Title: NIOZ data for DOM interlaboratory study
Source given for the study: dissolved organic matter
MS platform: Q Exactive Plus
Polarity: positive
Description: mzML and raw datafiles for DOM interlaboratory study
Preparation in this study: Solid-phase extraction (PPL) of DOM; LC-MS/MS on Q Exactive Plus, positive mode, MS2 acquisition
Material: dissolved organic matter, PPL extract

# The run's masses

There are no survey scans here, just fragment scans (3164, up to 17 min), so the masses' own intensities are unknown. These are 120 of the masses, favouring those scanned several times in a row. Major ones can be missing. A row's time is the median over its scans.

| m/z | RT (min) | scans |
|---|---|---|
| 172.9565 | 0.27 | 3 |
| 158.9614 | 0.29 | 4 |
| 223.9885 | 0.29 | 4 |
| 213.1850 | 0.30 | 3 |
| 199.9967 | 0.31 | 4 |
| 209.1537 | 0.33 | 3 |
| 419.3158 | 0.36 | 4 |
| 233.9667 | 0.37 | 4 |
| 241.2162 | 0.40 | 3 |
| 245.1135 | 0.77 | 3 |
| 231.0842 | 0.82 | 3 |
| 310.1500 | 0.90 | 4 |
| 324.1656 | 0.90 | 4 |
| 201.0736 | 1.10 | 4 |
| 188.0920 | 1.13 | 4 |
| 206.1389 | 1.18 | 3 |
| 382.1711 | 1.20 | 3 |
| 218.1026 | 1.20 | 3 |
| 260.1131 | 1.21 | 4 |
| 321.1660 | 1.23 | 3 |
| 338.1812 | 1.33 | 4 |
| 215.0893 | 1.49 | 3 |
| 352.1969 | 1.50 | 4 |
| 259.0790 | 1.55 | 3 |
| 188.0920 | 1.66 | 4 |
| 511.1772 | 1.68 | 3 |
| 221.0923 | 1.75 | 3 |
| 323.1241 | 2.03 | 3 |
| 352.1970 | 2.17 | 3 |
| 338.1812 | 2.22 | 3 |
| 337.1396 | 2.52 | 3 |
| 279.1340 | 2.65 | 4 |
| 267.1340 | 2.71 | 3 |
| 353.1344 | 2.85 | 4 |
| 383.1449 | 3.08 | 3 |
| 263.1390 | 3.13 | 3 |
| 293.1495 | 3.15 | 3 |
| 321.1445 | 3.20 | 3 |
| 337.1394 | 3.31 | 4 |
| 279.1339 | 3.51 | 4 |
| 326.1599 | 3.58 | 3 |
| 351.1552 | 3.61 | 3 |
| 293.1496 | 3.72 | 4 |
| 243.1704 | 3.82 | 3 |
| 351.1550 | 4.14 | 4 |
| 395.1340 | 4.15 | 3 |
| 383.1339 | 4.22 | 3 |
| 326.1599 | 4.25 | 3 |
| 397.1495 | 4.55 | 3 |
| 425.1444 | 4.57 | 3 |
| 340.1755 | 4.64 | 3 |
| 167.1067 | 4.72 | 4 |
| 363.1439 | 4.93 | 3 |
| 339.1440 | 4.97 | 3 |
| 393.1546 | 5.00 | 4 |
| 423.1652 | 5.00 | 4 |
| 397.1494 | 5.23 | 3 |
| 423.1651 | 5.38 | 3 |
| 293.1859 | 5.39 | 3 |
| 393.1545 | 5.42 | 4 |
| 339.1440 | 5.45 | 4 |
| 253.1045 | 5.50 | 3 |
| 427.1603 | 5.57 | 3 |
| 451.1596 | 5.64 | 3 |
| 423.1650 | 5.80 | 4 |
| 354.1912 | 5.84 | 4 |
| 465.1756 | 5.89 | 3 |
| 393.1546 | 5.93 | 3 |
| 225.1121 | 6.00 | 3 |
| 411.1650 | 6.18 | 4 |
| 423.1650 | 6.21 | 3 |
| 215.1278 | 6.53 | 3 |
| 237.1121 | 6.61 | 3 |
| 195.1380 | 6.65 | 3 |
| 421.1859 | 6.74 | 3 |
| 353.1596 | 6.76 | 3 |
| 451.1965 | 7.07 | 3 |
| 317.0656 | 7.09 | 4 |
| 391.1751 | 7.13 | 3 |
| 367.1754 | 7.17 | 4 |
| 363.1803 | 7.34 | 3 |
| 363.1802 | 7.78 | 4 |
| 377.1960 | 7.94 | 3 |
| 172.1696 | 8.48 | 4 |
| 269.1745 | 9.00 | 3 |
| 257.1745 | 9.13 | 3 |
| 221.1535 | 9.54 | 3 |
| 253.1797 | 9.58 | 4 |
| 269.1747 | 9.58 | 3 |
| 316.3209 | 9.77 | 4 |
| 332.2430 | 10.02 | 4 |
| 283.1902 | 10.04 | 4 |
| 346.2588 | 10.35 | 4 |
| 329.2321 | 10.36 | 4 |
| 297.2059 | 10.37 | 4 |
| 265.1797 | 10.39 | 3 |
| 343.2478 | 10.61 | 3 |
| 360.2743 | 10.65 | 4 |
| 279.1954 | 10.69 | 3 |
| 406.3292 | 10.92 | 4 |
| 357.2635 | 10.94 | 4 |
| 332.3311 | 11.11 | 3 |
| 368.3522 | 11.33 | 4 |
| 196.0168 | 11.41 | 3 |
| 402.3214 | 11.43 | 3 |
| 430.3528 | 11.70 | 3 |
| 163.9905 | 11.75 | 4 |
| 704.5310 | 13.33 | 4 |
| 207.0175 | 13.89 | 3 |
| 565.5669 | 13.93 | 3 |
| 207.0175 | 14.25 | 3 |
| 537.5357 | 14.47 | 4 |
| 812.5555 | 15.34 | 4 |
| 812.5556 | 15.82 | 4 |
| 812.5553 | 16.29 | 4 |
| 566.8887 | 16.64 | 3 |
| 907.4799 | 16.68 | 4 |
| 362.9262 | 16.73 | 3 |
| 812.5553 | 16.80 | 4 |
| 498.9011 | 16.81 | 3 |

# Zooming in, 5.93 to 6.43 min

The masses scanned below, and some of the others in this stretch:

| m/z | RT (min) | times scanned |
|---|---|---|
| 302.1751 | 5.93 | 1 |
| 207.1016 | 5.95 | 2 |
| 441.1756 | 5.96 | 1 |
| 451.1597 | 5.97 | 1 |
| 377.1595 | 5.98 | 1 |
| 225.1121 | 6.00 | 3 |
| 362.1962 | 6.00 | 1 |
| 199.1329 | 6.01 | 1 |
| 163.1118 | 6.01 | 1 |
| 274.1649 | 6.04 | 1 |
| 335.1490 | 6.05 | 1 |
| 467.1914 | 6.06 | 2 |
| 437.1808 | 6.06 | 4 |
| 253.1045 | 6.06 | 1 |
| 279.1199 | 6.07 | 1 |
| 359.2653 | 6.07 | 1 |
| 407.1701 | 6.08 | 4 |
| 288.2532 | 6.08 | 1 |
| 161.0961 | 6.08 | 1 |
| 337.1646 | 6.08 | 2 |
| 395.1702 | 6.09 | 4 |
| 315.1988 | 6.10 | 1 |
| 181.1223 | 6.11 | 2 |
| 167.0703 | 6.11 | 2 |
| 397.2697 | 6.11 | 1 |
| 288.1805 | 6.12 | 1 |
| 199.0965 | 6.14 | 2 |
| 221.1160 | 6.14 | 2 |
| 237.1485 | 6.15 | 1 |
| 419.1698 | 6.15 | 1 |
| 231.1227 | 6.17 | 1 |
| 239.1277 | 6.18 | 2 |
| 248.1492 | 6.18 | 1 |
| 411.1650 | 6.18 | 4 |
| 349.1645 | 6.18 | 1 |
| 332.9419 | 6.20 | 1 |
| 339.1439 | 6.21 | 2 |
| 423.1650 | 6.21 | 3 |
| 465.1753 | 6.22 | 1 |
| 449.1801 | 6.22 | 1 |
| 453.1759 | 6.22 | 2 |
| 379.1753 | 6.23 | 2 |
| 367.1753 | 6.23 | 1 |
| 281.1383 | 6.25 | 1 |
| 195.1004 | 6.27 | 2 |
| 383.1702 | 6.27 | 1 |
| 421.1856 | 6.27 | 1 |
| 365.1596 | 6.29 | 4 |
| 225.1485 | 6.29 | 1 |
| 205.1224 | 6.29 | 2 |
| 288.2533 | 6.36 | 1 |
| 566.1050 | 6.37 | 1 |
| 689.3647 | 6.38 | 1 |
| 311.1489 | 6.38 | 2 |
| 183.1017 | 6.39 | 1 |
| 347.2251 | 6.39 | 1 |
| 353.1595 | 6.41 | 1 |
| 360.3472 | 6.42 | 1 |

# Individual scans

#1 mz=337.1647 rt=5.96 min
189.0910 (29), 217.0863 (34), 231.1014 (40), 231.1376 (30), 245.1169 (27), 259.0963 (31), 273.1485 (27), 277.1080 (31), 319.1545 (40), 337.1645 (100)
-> Likely formula C18H24O6 ([M+H]+, ion C18H25O6+).

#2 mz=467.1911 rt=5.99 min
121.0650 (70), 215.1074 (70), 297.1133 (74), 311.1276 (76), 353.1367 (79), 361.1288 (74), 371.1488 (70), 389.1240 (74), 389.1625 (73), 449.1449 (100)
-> Tentative composition C23H31O10+.

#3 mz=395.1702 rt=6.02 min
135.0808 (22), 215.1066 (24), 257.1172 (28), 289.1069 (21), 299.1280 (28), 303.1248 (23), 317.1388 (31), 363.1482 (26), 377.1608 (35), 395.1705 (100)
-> Likely formula C20H26O8 ([M+H]+, ion C20H27O8+).

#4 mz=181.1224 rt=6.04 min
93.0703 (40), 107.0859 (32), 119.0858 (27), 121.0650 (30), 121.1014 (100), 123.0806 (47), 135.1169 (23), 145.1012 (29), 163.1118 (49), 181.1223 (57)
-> Composition C11H17O2+; not identified further.

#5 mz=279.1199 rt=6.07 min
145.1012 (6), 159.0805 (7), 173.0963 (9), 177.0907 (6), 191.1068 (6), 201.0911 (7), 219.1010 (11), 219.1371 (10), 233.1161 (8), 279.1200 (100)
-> Tentative composition C13H20NaO5+. This ion alone may not settle the call.

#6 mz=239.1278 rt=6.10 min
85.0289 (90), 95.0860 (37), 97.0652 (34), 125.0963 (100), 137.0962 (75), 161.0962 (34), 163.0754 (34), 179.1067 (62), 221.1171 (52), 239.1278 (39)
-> Likely formula C13H18O4 ([M+H]+, ion C13H19O4+).

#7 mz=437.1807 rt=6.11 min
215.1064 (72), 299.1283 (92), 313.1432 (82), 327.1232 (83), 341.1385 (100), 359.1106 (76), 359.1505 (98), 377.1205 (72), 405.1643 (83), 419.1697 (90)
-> Composition C22H29O9+; not identified further.

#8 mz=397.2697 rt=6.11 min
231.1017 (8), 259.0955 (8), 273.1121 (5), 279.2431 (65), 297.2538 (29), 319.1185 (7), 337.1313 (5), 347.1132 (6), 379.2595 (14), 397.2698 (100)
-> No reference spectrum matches. Ranked ion formulas (unconfirmed): C21H37N2O5+ 0.91. The first would be C21H36N2O5 as [M+H]+. Precursor loses H2O to 379.2595.

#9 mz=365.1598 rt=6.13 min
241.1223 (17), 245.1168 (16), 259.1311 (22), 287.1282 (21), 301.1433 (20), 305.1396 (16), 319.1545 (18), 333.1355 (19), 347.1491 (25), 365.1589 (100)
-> Likely formula C19H24O7 ([M+H]+, ion C19H25O7+).

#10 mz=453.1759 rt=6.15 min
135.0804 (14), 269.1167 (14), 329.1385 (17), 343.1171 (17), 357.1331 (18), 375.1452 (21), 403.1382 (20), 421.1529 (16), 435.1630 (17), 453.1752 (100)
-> Likely formula C22H28O10 ([M+H]+, ion C22H29O10+).

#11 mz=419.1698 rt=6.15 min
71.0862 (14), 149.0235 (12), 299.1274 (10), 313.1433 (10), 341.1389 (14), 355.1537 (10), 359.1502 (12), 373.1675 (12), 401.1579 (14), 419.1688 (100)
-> Likely formula C22H26O8 ([M+H]+, ion C22H27O8+).

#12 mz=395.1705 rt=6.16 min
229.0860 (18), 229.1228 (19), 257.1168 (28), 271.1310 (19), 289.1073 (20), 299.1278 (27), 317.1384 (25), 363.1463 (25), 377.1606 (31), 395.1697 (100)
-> Likely formula C20H26O8 ([M+H]+, ion C20H27O8+).

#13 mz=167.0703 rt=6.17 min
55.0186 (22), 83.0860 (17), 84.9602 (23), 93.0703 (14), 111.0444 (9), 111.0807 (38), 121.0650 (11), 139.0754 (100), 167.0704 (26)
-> Composition C9H11O3+; not identified further.

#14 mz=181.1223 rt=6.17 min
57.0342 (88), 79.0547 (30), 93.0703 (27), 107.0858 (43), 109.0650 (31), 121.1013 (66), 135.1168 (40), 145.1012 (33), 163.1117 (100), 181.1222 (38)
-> Likely Dihydroactinidiolide, CC1(C)CCCC2(C)OC(=O)C=C12 (C11H16O2, [M+H]+). Class: Benzofurans.
Possible structures for C11H16O2 [M+H]+ (probability): Dihydroactinidiolide, CC1(C)CCCC2(C)OC(=O)C=C12 0.79; not listed 0.21

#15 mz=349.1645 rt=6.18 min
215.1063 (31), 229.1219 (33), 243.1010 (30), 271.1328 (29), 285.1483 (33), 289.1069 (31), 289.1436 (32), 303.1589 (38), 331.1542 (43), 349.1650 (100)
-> Likely formula C19H24O6 ([M+H]+, ion C19H25O6+).

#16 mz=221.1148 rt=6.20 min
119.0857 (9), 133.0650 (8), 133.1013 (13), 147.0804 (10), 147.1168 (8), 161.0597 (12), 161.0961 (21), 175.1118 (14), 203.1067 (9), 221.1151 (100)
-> Likely formula C11H18O3 ([M+Na]+, ion C11H18NaO3+).

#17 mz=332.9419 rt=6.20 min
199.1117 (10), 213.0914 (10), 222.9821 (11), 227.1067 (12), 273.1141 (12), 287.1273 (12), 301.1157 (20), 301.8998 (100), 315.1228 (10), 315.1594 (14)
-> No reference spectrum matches. No confident formula. Precursor loses CH5N to 301.8998.

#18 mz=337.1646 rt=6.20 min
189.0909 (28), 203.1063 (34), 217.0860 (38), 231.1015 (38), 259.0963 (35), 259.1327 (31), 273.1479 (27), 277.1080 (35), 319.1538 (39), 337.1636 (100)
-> Likely formula C18H24O6 ([M+H]+, ion C18H25O6+).

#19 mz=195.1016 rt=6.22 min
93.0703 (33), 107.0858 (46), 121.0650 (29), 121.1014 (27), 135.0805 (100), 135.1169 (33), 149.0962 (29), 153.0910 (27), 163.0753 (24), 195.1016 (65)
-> Composition C11H15O3+; not identified further.

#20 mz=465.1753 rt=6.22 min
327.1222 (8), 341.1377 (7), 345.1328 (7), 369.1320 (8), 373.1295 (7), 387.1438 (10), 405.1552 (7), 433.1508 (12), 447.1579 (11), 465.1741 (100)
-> Likely formula C23H28O10 ([M+H]+, ion C23H29O10+).

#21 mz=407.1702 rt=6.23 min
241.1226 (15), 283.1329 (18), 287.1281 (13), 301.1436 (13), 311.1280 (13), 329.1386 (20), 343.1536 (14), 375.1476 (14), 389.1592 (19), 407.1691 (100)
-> Likely formula C21H26O8 ([M+H]+, ion C21H27O8+).

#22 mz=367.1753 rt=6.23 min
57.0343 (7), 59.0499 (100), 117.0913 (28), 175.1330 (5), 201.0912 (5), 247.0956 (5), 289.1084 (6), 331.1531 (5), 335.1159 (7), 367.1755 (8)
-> Likely formula C19H26O7 ([M+H]+, ion C19H27O7+).

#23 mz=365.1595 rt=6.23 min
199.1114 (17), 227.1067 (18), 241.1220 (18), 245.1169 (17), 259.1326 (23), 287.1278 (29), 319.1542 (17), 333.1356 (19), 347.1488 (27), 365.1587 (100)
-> Likely formula C19H24O7 ([M+H]+, ion C19H25O7+).

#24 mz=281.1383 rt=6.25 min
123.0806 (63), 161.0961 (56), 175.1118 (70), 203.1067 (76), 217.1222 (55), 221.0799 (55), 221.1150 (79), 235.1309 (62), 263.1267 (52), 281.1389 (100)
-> Composition C15H21O5+; not identified further.

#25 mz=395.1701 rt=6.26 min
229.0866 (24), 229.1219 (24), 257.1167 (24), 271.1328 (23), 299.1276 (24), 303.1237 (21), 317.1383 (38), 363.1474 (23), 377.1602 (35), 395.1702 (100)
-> Likely formula C20H26O8 ([M+H]+, ion C20H27O8+).

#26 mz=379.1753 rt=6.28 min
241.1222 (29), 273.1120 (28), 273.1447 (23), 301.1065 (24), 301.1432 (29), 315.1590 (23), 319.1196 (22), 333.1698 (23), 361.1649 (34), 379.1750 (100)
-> Likely formula C20H26O7 ([M+H]+, ion C20H27O7+).

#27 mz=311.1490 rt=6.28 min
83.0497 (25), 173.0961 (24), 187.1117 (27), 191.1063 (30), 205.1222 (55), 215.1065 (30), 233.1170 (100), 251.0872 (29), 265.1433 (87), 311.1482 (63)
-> Likely formula C16H22O6 ([M+H]+, ion C16H23O6+).

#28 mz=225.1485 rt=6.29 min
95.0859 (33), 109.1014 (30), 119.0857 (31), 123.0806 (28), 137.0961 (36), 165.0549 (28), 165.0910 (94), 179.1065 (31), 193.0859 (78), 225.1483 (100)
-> Likely formula C13H20O3 ([M+H]+, ion C13H21O3+).

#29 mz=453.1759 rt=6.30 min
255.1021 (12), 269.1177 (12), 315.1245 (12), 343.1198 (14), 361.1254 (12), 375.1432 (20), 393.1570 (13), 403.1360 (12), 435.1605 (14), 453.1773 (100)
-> Tentative composition C22H29O10+.

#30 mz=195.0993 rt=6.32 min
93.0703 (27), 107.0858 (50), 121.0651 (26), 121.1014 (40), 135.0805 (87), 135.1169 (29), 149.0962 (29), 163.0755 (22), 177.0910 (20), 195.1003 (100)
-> Tentative composition C9H16NaO3+. The call may need more than this one scan.

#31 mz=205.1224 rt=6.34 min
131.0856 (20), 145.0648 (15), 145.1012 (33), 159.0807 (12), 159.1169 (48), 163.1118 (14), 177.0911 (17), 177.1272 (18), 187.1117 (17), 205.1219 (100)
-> Composition C13H17O2+; not identified further.

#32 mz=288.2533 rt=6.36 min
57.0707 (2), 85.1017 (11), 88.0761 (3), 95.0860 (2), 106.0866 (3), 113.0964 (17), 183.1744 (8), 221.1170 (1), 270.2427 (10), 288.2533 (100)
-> Composition C16H34NO3+; not identified further.

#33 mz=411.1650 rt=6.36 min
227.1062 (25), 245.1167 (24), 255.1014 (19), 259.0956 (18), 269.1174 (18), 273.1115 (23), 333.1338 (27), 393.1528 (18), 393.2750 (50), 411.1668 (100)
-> Likely formula C20H26O9 ([M+H]+, ion C20H27O9+).
Possible structures for C20H26O9 [M+H]+ (probability): COC(=O)C(C)C1OC(=O)C=C2C1C(O)C1OC(=O)C3(C)CC(O)C(O)C2(C)C13 (in silico) 0.07; COC1C2OC(=O)C(C3(O)C4OC4C4(CC(C(C)O)C(=O)O4)C13C)C21OC1(C)C 0.06; COC(=O)C(C)C1OC(=O)CC2C1C(O)C1OC(=O)C3(C)C(O)C4OC4C2(C)C13 (in silico) 0.03; not listed 0.84

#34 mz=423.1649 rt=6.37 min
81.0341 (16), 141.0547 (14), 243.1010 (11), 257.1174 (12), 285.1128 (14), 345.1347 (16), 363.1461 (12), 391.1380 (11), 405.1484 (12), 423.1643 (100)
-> Likely formula C21H26O9 ([M+H]+, ion C21H27O9+).

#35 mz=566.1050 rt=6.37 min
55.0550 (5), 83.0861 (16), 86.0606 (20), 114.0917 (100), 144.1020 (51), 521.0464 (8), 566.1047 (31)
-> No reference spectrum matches. No confident formula. Fragments with one fitting formula: 144.1020 C7H14NO2+, 114.0917 C6H12NO+, 86.0606 C4H8NO+, 83.0861 C6H11+.

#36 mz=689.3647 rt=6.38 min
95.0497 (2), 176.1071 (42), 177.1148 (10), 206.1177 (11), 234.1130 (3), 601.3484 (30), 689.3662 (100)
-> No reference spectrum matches. Ranked ion formulas (unconfirmed): C36H53N2O11+ 0.25.

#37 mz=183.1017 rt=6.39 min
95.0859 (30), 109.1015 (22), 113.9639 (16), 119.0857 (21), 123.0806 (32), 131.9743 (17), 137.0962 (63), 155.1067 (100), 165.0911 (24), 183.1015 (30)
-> Composition C10H15O3+; not identified further.

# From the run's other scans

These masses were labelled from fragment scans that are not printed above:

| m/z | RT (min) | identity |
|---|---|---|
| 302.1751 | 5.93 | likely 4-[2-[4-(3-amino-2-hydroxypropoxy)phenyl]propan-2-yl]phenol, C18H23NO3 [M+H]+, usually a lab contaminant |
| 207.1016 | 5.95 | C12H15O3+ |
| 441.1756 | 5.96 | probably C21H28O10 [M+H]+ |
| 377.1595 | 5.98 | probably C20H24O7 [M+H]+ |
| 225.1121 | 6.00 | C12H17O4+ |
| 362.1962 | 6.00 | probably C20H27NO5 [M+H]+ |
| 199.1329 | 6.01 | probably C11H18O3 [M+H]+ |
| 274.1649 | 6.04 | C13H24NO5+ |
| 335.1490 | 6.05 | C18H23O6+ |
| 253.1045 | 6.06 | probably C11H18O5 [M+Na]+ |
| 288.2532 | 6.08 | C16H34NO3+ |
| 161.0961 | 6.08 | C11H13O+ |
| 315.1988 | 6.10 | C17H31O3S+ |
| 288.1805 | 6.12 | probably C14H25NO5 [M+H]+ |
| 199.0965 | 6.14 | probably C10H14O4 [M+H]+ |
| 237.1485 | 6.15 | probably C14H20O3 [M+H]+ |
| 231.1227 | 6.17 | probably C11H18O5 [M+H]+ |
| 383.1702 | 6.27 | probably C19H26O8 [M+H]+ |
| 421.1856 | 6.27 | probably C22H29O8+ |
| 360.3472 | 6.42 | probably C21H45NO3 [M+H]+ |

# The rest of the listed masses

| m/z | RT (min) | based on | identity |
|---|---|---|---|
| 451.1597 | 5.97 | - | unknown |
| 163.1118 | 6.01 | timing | probably [M+H-2H2O]+ of the molecule that gives 199.1329 (C11H18O3) |
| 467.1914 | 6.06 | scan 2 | tentatively C23H31O10+ |
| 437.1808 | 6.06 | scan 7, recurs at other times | C22H29O9+ (perhaps background, or a peak's tail) |
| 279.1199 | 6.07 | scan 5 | tentatively C13H20NaO5+ |
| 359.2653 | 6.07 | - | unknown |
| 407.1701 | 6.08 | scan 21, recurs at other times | probably C21H26O8 [M+H]+ (perhaps background, or a peak's tail) |
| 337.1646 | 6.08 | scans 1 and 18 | probably C18H24O6 [M+H]+ |
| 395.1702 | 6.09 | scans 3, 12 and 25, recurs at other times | probably C20H26O8 [M+H]+ (perhaps background, or a peak's tail) |
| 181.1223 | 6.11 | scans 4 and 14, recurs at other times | likely Dihydroactinidiolide, C11H16O2 [M+H]+ (perhaps background, or a peak's tail) |
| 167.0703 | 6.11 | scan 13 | C9H11O3+ |
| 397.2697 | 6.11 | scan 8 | unknown |
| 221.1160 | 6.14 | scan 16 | probably C11H18O3 [M+Na]+ |
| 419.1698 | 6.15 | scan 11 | probably C22H26O8 [M+H]+ |
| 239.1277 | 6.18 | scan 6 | probably C13H18O4 [M+H]+ |
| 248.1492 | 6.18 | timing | probably [M+NH4]+ of the molecule that gives 231.1227 (C11H18O5) |
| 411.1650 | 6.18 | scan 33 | probably C20H26O9 [M+H]+ |
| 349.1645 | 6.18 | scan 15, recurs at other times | probably C19H24O6 [M+H]+ (perhaps background, or a peak's tail) |
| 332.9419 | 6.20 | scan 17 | unknown |
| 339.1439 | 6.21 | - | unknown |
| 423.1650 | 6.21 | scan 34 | probably C21H26O9 [M+H]+ |
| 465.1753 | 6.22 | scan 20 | probably C23H28O10 [M+H]+ |
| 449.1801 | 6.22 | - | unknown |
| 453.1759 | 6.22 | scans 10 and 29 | probably C22H28O10 [M+H]+ |
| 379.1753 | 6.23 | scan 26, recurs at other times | probably C20H26O7 [M+H]+ (perhaps background, or a peak's tail) |
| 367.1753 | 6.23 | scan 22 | probably C19H26O7 [M+H]+ |
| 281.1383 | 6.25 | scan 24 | C15H21O5+ |
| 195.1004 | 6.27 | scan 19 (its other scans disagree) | C11H15O3+ |
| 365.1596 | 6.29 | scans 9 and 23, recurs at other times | probably C19H24O7 [M+H]+ (perhaps background, or a peak's tail) |
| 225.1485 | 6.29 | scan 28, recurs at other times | probably C13H20O3 [M+H]+ (perhaps background, or a peak's tail) |
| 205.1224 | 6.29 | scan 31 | C13H17O2+ |
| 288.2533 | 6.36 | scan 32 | C16H34NO3+ |
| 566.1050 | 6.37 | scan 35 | unknown |
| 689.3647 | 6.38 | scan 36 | unknown |
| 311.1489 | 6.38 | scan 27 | probably C16H22O6 [M+H]+ |
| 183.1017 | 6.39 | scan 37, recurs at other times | C10H15O3+ (perhaps background, or a peak's tail) |
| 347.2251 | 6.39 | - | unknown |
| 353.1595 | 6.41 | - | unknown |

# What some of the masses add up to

- At 6.01 min, 2 masses probably come from one molecule, C11H18O3: 199.1329 [M+H]+ and 163.1118 [M+H-2H2O]+.
- At 6.17 min, 2 masses probably come from one molecule, C11H18O5: 231.1227 [M+H]+ and 248.1492 [M+NH4]+.